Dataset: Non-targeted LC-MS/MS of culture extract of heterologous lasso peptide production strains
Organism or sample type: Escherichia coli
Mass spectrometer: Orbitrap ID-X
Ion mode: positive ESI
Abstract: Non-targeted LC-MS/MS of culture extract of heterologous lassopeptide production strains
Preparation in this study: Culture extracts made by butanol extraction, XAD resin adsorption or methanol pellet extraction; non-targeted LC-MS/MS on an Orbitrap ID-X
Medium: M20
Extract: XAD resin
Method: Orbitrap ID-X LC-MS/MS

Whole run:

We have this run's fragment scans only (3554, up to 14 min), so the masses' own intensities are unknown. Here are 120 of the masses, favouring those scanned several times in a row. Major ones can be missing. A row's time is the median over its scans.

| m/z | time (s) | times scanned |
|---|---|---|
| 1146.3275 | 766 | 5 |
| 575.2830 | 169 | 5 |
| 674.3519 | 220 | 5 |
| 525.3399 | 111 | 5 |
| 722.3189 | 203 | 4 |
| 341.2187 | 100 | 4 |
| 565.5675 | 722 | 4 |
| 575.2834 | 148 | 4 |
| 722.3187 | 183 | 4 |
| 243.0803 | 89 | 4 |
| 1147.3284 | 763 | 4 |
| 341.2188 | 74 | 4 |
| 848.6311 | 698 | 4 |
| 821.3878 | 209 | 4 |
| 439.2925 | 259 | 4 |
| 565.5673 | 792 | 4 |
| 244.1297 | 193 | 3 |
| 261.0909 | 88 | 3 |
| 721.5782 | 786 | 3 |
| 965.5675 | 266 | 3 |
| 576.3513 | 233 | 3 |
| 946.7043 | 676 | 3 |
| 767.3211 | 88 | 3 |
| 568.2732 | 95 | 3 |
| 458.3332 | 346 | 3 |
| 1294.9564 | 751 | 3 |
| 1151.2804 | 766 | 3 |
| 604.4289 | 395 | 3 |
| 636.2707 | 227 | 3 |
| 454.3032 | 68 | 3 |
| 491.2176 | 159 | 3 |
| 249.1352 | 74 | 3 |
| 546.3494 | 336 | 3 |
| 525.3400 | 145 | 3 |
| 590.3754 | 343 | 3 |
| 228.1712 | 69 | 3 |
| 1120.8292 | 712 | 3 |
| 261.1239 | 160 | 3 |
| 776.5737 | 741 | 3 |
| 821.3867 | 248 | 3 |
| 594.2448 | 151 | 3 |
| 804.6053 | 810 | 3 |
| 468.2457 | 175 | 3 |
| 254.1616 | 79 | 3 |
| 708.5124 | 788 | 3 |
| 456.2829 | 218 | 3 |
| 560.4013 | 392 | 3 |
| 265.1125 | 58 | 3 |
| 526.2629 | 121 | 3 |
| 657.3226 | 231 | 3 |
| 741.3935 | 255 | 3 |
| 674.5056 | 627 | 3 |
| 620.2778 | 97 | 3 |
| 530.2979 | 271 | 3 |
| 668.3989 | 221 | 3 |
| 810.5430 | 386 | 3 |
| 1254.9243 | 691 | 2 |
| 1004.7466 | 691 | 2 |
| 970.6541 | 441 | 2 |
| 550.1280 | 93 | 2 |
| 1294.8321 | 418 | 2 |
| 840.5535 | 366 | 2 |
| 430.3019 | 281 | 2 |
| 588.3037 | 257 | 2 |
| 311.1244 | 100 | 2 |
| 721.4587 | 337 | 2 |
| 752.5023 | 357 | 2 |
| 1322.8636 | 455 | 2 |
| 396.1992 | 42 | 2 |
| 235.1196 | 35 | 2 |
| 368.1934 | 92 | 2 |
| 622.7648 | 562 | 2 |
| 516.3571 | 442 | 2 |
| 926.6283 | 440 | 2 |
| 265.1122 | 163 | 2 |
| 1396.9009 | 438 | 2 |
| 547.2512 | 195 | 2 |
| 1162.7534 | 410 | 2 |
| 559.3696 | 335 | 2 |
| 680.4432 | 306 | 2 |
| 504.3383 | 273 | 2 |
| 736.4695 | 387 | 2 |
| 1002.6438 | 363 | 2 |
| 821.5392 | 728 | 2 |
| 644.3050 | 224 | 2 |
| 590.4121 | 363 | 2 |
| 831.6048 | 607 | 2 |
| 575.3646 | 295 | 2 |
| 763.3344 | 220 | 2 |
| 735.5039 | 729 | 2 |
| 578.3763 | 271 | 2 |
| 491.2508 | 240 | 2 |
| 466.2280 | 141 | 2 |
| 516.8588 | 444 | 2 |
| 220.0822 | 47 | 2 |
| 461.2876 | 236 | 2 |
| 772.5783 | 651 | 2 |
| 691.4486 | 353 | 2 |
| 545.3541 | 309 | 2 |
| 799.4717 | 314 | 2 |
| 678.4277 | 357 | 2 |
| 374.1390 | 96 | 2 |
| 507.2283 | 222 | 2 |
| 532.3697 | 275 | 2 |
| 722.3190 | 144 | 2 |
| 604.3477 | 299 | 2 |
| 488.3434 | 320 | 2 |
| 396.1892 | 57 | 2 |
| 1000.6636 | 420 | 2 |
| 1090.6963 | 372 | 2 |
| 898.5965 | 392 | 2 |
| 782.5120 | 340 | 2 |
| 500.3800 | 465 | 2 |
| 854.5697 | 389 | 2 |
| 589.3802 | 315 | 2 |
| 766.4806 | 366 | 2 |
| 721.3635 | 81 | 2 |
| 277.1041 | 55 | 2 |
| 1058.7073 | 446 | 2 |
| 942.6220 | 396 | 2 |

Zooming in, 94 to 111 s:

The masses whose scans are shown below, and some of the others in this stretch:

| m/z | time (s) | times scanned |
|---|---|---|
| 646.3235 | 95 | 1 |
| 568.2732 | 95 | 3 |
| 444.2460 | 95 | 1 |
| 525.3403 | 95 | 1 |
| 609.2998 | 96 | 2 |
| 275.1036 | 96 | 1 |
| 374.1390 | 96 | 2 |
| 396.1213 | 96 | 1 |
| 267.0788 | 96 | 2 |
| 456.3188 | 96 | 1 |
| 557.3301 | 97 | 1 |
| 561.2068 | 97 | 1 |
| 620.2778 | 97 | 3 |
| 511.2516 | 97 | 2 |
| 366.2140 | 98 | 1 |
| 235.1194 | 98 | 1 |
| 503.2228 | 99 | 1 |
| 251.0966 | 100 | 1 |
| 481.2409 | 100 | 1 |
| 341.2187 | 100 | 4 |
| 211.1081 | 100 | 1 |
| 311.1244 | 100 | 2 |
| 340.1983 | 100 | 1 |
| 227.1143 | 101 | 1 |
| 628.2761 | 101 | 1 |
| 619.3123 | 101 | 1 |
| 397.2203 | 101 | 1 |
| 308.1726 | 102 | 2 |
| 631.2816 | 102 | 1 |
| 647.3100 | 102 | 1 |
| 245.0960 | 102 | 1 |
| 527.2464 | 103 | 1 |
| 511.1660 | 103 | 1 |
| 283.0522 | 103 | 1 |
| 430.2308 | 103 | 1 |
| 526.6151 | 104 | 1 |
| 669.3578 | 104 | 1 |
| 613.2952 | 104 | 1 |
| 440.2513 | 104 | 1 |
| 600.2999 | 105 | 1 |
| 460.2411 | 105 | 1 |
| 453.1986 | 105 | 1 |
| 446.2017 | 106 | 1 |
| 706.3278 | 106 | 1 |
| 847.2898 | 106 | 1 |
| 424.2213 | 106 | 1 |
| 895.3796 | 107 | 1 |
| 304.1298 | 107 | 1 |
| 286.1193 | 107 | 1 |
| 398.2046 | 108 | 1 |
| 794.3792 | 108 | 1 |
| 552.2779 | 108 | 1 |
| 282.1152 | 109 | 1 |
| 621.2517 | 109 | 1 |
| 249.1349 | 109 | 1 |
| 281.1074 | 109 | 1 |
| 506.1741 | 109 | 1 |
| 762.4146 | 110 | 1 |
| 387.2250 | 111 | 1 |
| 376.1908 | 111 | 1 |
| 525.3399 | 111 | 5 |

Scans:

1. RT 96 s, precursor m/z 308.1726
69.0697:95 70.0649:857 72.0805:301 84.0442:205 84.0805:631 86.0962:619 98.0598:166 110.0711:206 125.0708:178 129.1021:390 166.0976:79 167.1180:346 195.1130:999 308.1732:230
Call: Ranked ion formulas (unconfirmed): C14H22N5O3+, score 0.59. If right, neutral C14H21N5O3, [M+H]+. Assuming C14H22N5O3+: fragment formulas: 195.1130 C10H15N2O2+, 167.1180 C9H15N2O+, 166.0976 C8H12N3O+, 129.1021 C6H13N2O+, 125.0708 C6H9N2O+, 110.0711 C5H8N3+, 98.0598 C5H8NO+, 86.0962 C5H12N+, 84.0805 C5H10N+, 84.0442 C4H6NO+, 72.0805 C4H10N+, 70.0649 C4H8N+, 69.0697 C5H9+.

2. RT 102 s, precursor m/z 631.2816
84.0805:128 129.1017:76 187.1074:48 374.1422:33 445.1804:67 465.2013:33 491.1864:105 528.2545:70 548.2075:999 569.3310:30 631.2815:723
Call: Low-mass fragments fit 84.0805 C5H10N+. Ranked ion formulas (unconfirmed): C27H43N4O13+, score 0.11.

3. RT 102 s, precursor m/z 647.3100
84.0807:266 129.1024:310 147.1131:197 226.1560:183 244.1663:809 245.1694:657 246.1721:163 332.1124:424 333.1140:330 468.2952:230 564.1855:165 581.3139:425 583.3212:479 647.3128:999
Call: Low-mass fragments fit 147.1131 C6H15N2O2+, 129.1024 C6H13N2O+, 84.0807 C5H10N+.

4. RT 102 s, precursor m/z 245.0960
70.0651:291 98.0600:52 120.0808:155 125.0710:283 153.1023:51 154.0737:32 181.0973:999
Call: Ion C10H17N2O3S+, likely [M+H]+ of C10H16N2O3S; structure open. Confidence 1.00. Likely class: Carboxylic acids and derivatives.
Chance of each structure for C10H16N2O3S [M+H]+:
- 0.55 Cyclo(L-Pro-OMet), C[S+]([O-])CCC1NC(=O)C2CCCN2C1=O
- 0.45 other
Fragment ions:
- 70.0651 C4H8N+
- 98.0600 C5H8NO+
- 120.0808 C8H10N+
- 125.0710 C6H9N2O+
- 153.1023 C8H13N2O+ loss of C2H4O2S
- 181.0973 C9H13N2O2+ loss of CH4OS

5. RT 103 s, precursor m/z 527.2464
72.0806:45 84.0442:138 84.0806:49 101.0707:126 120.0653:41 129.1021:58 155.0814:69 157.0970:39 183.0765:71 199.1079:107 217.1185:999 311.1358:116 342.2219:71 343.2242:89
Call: Ion C22H35N6O9+, likely [M+H]+ of C22H34N6O9; structure open. Confidence 0.96. Likely class: Polypeptides.
Chance of each structure for C22H34N6O9 [M+H]+:
- 0.18 CC(NC(=O)C1CCC(=O)N1)C(=O)NC(CCC(N)=O)C(=O)N1CCCC1C(=O)NC(C(=O)O)C(C)O (in silico)
- 0.82 other
Fragment ions:
- 72.0806 C4H10N+
- 84.0442 C4H6NO+
- 84.0806 C5H10N+
- 101.0707 C4H9N2O+
- 120.0653 C4H10NO3+
- 129.1021 C6H13N2O+
- 155.0814 C7H11N2O2+
- 183.0765 C8H11N2O3+
- 199.1079 C9H15N2O3+
- 217.1185 C9H17N2O4+
- 311.1358 C13H19N4O5+

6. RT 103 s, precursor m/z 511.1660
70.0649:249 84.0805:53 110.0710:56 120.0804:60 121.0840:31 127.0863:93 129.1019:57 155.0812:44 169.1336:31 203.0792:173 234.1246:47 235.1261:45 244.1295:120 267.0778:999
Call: Elutes with scan 4, and together they fit one molecule, C10H16N2O3S, as [M+H]+ there and [2M+Na]+ here. Tentatively Cyclo(L-Pro-OMet), C[S+]([O-])CCC1NC(=O)C2CCCN2C1=O or a related isomer (C10H16N2O3S, [2M+Na]+). Confidence 0.51. Likely class: Carboxylic acids and derivatives. Another ion of the same compound would help confirm this.
Fragment ions:
- 70.0649 C4H8N+
- 84.0805 C5H10N+
- 110.0710 C5H8N3+
- 120.0804 C8H10N+
- 127.0863 C6H11N2O+
- 129.1019 C6H13N2O+
- 155.0812 C7H11N2O2+
- 203.0792 C9H12N2NaO2+
- 235.1261 C13H19N2S+
- 244.1295 C10H18N3O4+

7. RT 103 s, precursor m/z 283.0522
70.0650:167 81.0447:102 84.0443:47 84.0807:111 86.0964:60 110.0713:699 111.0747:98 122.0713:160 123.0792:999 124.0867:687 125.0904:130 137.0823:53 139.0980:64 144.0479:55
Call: Appears at about the same time as scan 6, and the two masses fit one molecule, C10H16N2O3S, as [2M+Na]+ there and [M+K]+ here. So this ion is probably C10H16KN2O3S+.

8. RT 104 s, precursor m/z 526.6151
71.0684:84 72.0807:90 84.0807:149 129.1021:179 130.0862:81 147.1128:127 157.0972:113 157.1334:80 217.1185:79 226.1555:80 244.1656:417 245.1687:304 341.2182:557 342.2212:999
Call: Low-mass fragments fit 157.1334 C8H17N2O+, 157.0972 C7H13N2O2+, 147.1128 C6H15N2O2+, 130.0862 C6H12NO2+, 129.1021 C6H13N2O+, 84.0807 C5H10N+, 72.0807 C4H10N+.

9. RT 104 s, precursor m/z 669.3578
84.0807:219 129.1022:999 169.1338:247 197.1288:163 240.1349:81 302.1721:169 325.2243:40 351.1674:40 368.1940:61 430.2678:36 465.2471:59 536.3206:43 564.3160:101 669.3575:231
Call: Ion C29H49N8O10+, likely [M+H]+ of C29H48N8O10; structure open. Confidence 0.97.
Chance of each structure for C29H48N8O10 [M+H]+:
- 0.16 CC(C)C(NC(=O)C1CCCN1C(=O)C(CCCCN)NC(=O)C(CCC(N)=O)NC(=O)C1CCC(=O)N1)C(=O)NC(CO)C(=O)O (in silico)
- 0.84 other
Fragment ions:
- 84.0807 C5H10N+
- 129.1022 C6H13N2O+
- 169.1338 C9H17N2O+
- 197.1288 C10H17N2O2+
- 240.1349 C11H18N3O3+
- 368.1940 C16H26N5O5+
- 536.3206 C25H42N7O6+
- 669.3575 precursor

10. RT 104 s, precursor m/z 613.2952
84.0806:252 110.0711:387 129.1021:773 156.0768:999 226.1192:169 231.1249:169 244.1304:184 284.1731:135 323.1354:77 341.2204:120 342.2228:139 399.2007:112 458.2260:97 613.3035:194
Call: Ion C25H41N8O10+, likely [M+H]+ of C25H40N8O10; structure open. A better scan would help confirm this. Confidence 0.79.
Fragment ions:
- 84.0806 C5H10N+
- 110.0711 C5H8N3+
- 129.1021 C6H13N2O+
- 156.0768 C6H10N3O2+
- 226.1192 C10H16N3O3+
- 231.1249 C12H15N4O+
- 244.1304 C11H14N7+
- 284.1731 C14H24N2O4+•
- 341.2204 C17H25N8+
- 342.2228 C13H32N3O7+

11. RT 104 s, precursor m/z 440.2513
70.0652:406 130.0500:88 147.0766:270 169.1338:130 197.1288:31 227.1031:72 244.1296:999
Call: Ion C20H34N5O6+, likely [M+H]+ of C20H33N5O6; structure open. Confidence 1.00.
Chance of each structure for C20H33N5O6 [M+H]+:
- 0.22 CC(C)C(NC(=O)C1CCCN1)C(=O)N1CCCC1C(=O)NC(CCC(N)=O)C(=O)O (in silico)
- 0.78 other
Fragment ions:
- 70.0652 C4H8N+
- 130.0500 C5H8NO3+
- 147.0766 C5H11N2O3+
- 169.1338 C9H17N2O+
- 227.1031 C10H15N2O4+
- 244.1296 C10H18N3O4+

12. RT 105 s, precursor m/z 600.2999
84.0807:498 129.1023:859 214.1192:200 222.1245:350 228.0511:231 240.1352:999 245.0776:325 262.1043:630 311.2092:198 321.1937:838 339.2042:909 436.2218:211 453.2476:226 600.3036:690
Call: Low-mass fragments fit 129.1023 C6H13N2O+, 84.0807 C5H10N+.

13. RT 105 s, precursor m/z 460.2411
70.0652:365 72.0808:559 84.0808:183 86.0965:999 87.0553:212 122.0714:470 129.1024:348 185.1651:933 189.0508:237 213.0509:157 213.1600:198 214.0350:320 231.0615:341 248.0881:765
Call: Ion C19H34N5O8+, likely [M+H]+ of C19H33N5O8; structure open. Confidence 0.96. Likely class: Polypeptides.
Chance of each structure for C19H33N5O8 [M+H]+:
- 0.15 CCC(C)C(NC(=O)C(N)C(C)C)C(=O)NC(CC(N)=O)C(=O)NC(CC(=O)O)C(=O)O (in silico)
- 0.03 CC(C)CC(NC(=O)C(N)C(C)C)C(=O)NC(CC(N)=O)C(=O)NC(CC(=O)O)C(=O)O (in silico)
- 0.82 other
Fragment ions:
- 70.0652 C4H8N+
- 72.0808 C4H10N+
- 84.0808 C5H10N+
- 86.0965 C5H12N+
- 87.0553 C3H7N2O+
- 122.0714 C6H8N3+
- 129.1024 C6H13N2O+
- 185.1651 C10H21N2O+
- 189.0508 C6H9N2O5+
- 213.0509 C8H9N2O5+
- 213.1600 C11H21N2O2+
- 214.0350 C8H8NO6+
- 231.0615 C8H11N2O6+
- 248.0881 C8H14N3O6+

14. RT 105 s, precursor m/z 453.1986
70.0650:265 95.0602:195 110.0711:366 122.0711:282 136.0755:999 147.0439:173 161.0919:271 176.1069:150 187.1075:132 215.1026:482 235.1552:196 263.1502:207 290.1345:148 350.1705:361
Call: Ion C20H29N4O8+, likely [M+H]+ of C20H28N4O8; structure open. A better scan would help confirm this. Confidence 0.72.
Fragment ions:
- 70.0650 C4H8N+
- 95.0602 C5H7N2+
- 110.0711 C5H8N3+
- 122.0711 C6H8N3+
- 136.0755 C8H10NO+
- 147.0439 C9H7O2+
- 161.0919 C6H13N2O3+
- 176.1069 C11H14NO+
- 187.1075 C8H15N2O3+
- 215.1026 C9H15N2O4+
- 235.1552 C12H19N4O+
- 263.1502 C13H19N4O2+
- 290.1345 C11H20N3O6+
- 350.1705 C17H24N3O5+

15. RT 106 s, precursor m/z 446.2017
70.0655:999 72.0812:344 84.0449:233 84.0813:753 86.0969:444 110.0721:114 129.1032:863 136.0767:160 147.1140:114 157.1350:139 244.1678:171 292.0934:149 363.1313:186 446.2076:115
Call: Low-mass fragments fit 86.0969 C5H12N+, 84.0813 C5H10N+, 84.0449 C4H6NO+, 72.0812 C4H10N+, 70.0655 C4H8N+.

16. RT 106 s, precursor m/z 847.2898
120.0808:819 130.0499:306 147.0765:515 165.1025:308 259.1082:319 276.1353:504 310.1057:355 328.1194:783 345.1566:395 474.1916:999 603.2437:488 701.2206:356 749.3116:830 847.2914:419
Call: Ion C32H48N8O17P+, likely [M+H]+ of C32H47N8O17P; structure open. Confidence 0.82.
Chance of each structure for C32H47N8O17P [M+H]+:
- 0.14 NC(=O)CCC(NC(=O)C(CCC(=O)O)NC(=O)C(CCC(=O)O)NC(=O)C(COP(=O)(O)O)NC(=O)C(CCC(N)=O)NC(=O)C(N)Cc1ccccc1)C(=O)O (in silico)
- 0.86 other
Fragment ions:
- 120.0808 C8H10N+
- 130.0499 C5H8NO3+
- 147.0765 C5H11N2O3+
- 165.1025 C9H13N2O+
- 259.1082 C14H15N2O3+
- 328.1194 C19H14N5O+
- 749.3116 C32H45N8O13+ loss of H3PO4
- 847.2914 precursor

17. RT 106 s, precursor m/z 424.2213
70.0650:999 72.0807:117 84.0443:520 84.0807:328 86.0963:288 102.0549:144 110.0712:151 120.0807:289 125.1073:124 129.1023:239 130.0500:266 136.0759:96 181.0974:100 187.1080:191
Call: Elutes with scan 13, and together they fit one molecule, C19H33N5O8, as [M+H]+ there and [M+H-2H2O]+ here. So this ion is probably C19H30N5O6+.
Fragment ions:
- 70.0650 C4H8N+
- 72.0807 C4H10N+
- 84.0443 C4H6NO+
- 84.0807 C5H10N+
- 86.0963 C5H12N+
- 102.0549 C4H8NO2+
- 110.0712 C5H8N3+
- 120.0807 C8H10N+
- 125.1073 C7H13N2+
- 129.1023 C6H13N2O+
- 130.0500 C5H8NO3+
- 136.0759 C8H10NO+
- 181.0974 C9H13N2O2+
- 187.1080 C8H15N2O3+

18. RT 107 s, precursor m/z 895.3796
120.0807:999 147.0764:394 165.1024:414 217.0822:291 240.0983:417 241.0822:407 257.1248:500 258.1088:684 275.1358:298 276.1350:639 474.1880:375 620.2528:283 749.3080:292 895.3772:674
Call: Ion formula probably C37H55N10O16+. Confidence 0.68.
Fragment ions:
- 120.0807 C8H10N+
- 147.0764 C5H11N2O3+
- 165.1024 C9H13N2O+
- 217.0822 C8H13N2O5+
- 240.0983 C10H14N3O4+
- 241.0822 C10H13N2O5+
- 257.1248 C10H17N4O4+
- 258.1088 C10H16N3O5+
- 276.1350 C14H18N3O3+
- 620.2528 C23H38N7O13+
- 895.3772 precursor

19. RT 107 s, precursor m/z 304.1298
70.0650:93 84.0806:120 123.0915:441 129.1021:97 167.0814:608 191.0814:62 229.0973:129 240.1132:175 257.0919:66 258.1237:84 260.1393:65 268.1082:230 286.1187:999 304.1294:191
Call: Ion C15H18N3O4+, likely [M+H]+ of C15H17N3O4; structure open. Confidence 0.86.
Fragment ions:
- 70.0650 C4H8N+
- 84.0806 C5H10N+
- 123.0915 C7H11N2+
- 129.1021 C6H13N2O+
- 167.0814 C8H11N2O2+
- 191.0814 C10H11N2O2+
- 229.0973 C13H13N2O2+ loss of C2H5NO2
- 240.1132 C14H14N3O+ loss of CH2O2 + H2O
- 257.0919 C14H13N2O3+ loss of CH5NO
- 258.1237 C14H16N3O2+ loss of CH2O2
- 260.1393 C14H18N3O2+ loss of CO2
- 268.1082 C15H14N3O2+ loss of 2 H2O
- 286.1187 C15H16N3O3+ loss of H2O
- 304.1294 precursor

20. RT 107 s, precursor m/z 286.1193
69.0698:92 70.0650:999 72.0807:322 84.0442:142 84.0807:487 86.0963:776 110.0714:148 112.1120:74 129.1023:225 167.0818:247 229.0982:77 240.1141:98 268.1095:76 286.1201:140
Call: Appears at about the same time as scan 19, and together they fit one molecule, C15H17N3O4, as [M+H]+ there and [M+H-H2O]+ here. So this ion is probably C15H16N3O3+.
Fragment ions:
- 69.0698 C5H9+
- 70.0650 C4H8N+
- 72.0807 C4H10N+
- 84.0442 C4H6NO+
- 84.0807 C5H10N+
- 110.0714 C5H8N3+
- 167.0818 C8H11N2O2+
- 229.0982 C13H13N2O2+ loss of C2H3NO
- 240.1141 C14H14N3O+ loss of CH2O2
- 286.1201 precursor

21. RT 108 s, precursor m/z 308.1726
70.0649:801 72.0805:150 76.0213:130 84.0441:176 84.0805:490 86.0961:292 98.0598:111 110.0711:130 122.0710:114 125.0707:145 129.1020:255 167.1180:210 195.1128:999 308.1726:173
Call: Ion C14H22N5O3+, likely [M+H]+ of C14H21N5O3; structure open. A better scan would help confirm this. Confidence 0.72.
Fragment ions:
- 70.0649 C4H8N+
- 72.0805 C4H10N+
- 84.0441 C4H6NO+
- 84.0805 C5H10N+
- 86.0961 C5H12N+
- 98.0598 C5H8NO+
- 110.0711 C5H8N3+
- 122.0710 C6H8N3+
- 125.0707 C6H9N2O+
- 129.1020 C6H13N2O+
- 167.1180 C9H15N2O+
- 195.1128 C10H15N2O2+
- 308.1726 precursor

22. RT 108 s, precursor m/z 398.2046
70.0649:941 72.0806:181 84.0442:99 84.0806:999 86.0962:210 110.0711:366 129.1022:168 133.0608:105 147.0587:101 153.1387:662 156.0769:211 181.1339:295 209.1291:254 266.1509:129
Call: Tentatively CC(NC(=O)C1CCCN1C(=O)CN)C(=O)NCC(=O)N1CCCC1C(=O)O or a related isomer (C17H27N5O6, [M+H]+). Confidence 0.70. Likely class: Polypeptides. A better scan would help confirm this.
Fragment ions:
- 70.0649 C4H8N+
- 72.0806 C4H10N+
- 84.0442 C4H6NO+
- 84.0806 C5H10N+
- 86.0962 C5H12N+
- 110.0711 C5H8N3+
- 129.1022 C6H13N2O+
- 133.0608 C4H9N2O3+
- 153.1387 C9H17N2+
- 156.0769 C6H10N3O2+
- 181.1339 C10H17N2O+
- 209.1291 C11H17N2O2+
- 266.1509 C13H20N3O3+

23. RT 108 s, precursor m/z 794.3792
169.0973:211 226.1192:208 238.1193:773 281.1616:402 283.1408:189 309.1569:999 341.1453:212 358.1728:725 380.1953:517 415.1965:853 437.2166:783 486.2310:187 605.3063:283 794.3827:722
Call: Low-mass fragments fit 169.0973 C8H13N2O2+.

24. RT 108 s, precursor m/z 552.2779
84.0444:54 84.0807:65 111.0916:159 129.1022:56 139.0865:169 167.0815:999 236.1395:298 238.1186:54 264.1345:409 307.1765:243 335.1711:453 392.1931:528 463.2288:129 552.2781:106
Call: Ion formula probably C24H38N7O8+. Another ion of the same compound would help confirm this. Confidence 0.53.
Fragment ions:
- 84.0444 C4H6NO+
- 84.0807 C5H10N+
- 111.0916 C6H11N2+
- 129.1022 C6H13N2O+
- 139.0865 C7H11N2O+
- 167.0815 C8H11N2O2+
- 236.1395 C12H18N3O2+
- 238.1186 C11H16N3O3+
- 264.1345 C13H18N3O3+
- 307.1765 C15H23N4O3+
- 392.1931 C18H26N5O5+
- 463.2288 C21H31N6O6+ loss of C3H7NO2
- 552.2781 precursor

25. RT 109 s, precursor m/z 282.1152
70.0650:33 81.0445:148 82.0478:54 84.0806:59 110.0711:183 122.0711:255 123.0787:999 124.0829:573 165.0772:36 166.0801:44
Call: Low-mass fragments fit 122.0711 C6H8N3+, 110.0711 C5H8N3+, 84.0806 C5H10N+, 81.0445 C4H5N2+.

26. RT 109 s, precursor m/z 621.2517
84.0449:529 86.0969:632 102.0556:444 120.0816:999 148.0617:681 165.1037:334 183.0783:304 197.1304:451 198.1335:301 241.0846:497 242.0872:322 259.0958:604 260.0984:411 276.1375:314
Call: Low-mass fragments fit 148.0617 C6H6N5+, 86.0969 C5H12N+, 84.0449 C4H6NO+.

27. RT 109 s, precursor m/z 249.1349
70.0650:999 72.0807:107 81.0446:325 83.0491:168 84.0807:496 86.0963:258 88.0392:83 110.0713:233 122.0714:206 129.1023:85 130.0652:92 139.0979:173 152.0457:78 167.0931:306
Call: Ranked ion formulas (unconfirmed): C12H17N4O2+, score 0.80. Assuming C12H17N4O2+: assigned product ions: 167.0931 C7H11N4O+, 152.0457 C6H6N3O2+, 139.0979 C6H11N4+, 130.0652 C9H8N+, 129.1023 C6H13N2O+, 122.0714 C6H8N3+, 110.0713 C5H8N3+, 88.0392 C3H6NO2+, 86.0963 C5H12N+, 84.0807 C5H10N+, 83.0491 C5H7O+, 81.0446 C4H5N2+, 72.0807 C4H10N+, 70.0650 C4H8N+.

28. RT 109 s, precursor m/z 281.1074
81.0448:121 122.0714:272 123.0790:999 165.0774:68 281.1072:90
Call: Tentatively Cc1ncc(Cn2c(C)c(CCO)sc2=O)c(N)n1 (C12H16N4O2S, [M+H]+). Confidence 0.66.
Chance of each structure for C12H16N4O2S [M+H]+:
- 0.66 Cc1ncc(Cn2c(C)c(CCO)sc2=O)c(N)n1
- 0.34 other
Fragment ions:
- 81.0448 C4H5N2+
- 122.0714 C6H8N3+
- 123.0790 C6H9N3+•
- 165.0774 C7H9N4O+
- 281.1072 precursor

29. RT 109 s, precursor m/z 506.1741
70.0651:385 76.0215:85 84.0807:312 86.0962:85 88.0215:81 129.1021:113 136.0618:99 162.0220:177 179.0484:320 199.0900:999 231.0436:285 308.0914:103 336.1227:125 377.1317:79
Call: Low-mass fragments fit 136.0618 C5H6N5+, 129.1021 C6H13N2O+, 86.0962 C5H12N+, 84.0807 C5H10N+, 70.0651 C4H8N+.

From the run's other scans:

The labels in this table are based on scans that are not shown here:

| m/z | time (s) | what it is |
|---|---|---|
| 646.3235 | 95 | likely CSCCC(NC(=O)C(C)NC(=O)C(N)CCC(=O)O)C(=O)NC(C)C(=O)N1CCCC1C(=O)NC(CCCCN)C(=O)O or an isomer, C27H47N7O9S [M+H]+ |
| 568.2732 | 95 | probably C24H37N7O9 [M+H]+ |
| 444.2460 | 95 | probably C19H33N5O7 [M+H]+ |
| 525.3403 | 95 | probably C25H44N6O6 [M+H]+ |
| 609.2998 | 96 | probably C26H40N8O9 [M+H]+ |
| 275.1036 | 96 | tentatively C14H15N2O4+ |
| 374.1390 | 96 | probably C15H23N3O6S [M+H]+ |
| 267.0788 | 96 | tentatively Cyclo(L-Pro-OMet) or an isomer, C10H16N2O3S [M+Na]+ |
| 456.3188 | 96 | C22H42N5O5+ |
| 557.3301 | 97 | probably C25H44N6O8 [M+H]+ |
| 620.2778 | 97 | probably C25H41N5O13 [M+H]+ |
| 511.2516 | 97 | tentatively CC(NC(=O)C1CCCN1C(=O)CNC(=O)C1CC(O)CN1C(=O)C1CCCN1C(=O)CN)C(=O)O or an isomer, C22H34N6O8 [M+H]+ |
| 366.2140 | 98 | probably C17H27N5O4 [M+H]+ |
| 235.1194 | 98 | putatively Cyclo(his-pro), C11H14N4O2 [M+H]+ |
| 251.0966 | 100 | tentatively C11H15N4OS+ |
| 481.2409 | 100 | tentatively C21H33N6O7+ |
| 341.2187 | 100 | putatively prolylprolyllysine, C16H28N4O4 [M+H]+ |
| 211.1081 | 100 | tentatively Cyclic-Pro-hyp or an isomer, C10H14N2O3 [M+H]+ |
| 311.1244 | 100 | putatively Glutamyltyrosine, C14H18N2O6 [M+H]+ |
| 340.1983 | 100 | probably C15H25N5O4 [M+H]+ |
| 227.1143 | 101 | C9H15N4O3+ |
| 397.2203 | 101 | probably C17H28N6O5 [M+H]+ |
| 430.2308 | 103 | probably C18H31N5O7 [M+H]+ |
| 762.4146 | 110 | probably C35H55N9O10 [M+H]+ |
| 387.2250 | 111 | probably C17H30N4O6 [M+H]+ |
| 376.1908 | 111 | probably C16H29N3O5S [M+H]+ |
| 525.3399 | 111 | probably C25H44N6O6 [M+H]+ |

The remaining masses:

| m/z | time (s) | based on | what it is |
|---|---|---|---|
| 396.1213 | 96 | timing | probably [M+Na]+ of the molecule that gives 374.1390 (C15H23N3O6S) |
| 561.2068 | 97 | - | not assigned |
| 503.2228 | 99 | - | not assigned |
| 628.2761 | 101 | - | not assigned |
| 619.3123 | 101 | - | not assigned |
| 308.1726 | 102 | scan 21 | probably C14H21N5O3 [M+H]+ |
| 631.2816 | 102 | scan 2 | not assigned |
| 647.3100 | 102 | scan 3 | not assigned |
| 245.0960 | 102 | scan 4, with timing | probably [M+H]+ of the molecule that gives 511.1660 (tentatively Cyclo(L-Pro-OMet) or an isomer) |
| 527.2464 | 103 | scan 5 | probably C22H34N6O9 [M+H]+ |
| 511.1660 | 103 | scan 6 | tentatively Cyclo(L-Pro-OMet) or an isomer, C10H16N2O3S [2M+Na]+ |
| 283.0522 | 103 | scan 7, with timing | probably [M+K]+ of the molecule that gives 511.1660 (tentatively Cyclo(L-Pro-OMet) or an isomer) |
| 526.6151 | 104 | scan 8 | not assigned |
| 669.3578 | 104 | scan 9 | probably C29H48N8O10 [M+H]+ |
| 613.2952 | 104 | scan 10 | probably C25H40N8O10 [M+H]+ |
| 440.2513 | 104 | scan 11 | probably C20H33N5O6 [M+H]+ |
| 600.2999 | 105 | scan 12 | not assigned |
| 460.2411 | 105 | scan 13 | probably C19H33N5O8 [M+H]+ |
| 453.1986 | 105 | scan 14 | probably C20H28N4O8 [M+H]+ |
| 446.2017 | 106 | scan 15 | not assigned |
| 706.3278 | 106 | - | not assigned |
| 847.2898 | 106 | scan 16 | probably C32H47N8O17P [M+H]+ |
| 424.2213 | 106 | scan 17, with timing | probably [M+H-2H2O]+ of the molecule that gives 460.2411 (C19H33N5O8) |
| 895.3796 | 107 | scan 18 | tentatively C37H55N10O16+ |
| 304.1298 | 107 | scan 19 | probably C15H17N3O4 [M+H]+ |
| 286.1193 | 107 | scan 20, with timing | probably [M+H-H2O]+ of the molecule that gives 304.1298 (C15H17N3O4) |
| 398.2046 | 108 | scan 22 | tentatively CC(NC(=O)C1CCCN1C(=O)CN)C(=O)NCC(=O)N1CCCC1C(=O)O or an isomer, C17H27N5O6 [M+H]+ |
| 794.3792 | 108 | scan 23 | not assigned |
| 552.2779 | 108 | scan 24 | tentatively C24H38N7O8+ |
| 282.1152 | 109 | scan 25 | not assigned |
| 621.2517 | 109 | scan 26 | not assigned |
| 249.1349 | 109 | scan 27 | not assigned |
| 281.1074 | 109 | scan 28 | tentatively Cc1ncc(Cn2c(C)c(CCO)sc2=O)c(N)n1, C12H16N4O2S [M+H]+ |
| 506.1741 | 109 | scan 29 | not assigned |

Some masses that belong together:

- At 96 s, 2 masses probably come from one molecule, C15H23N3O6S: 374.1390 [M+H]+ and 396.1213 [M+Na]+.
- At 103 s, 3 masses probably come from one molecule, tentatively Cyclo(L-Pro-OMet) or an isomer (C10H16N2O3S): 511.1660 [2M+Na]+, 245.0960 [M+H]+ and 283.0522 [M+K]+.
- At 105 s, 2 masses probably come from one molecule, C19H33N5O8: 460.2411 [M+H]+ and 424.2213 [M+H-2H2O]+.
- At 107 s, 2 masses probably come from one molecule, C15H17N3O4: 304.1298 [M+H]+ and 286.1193 [M+H-H2O]+.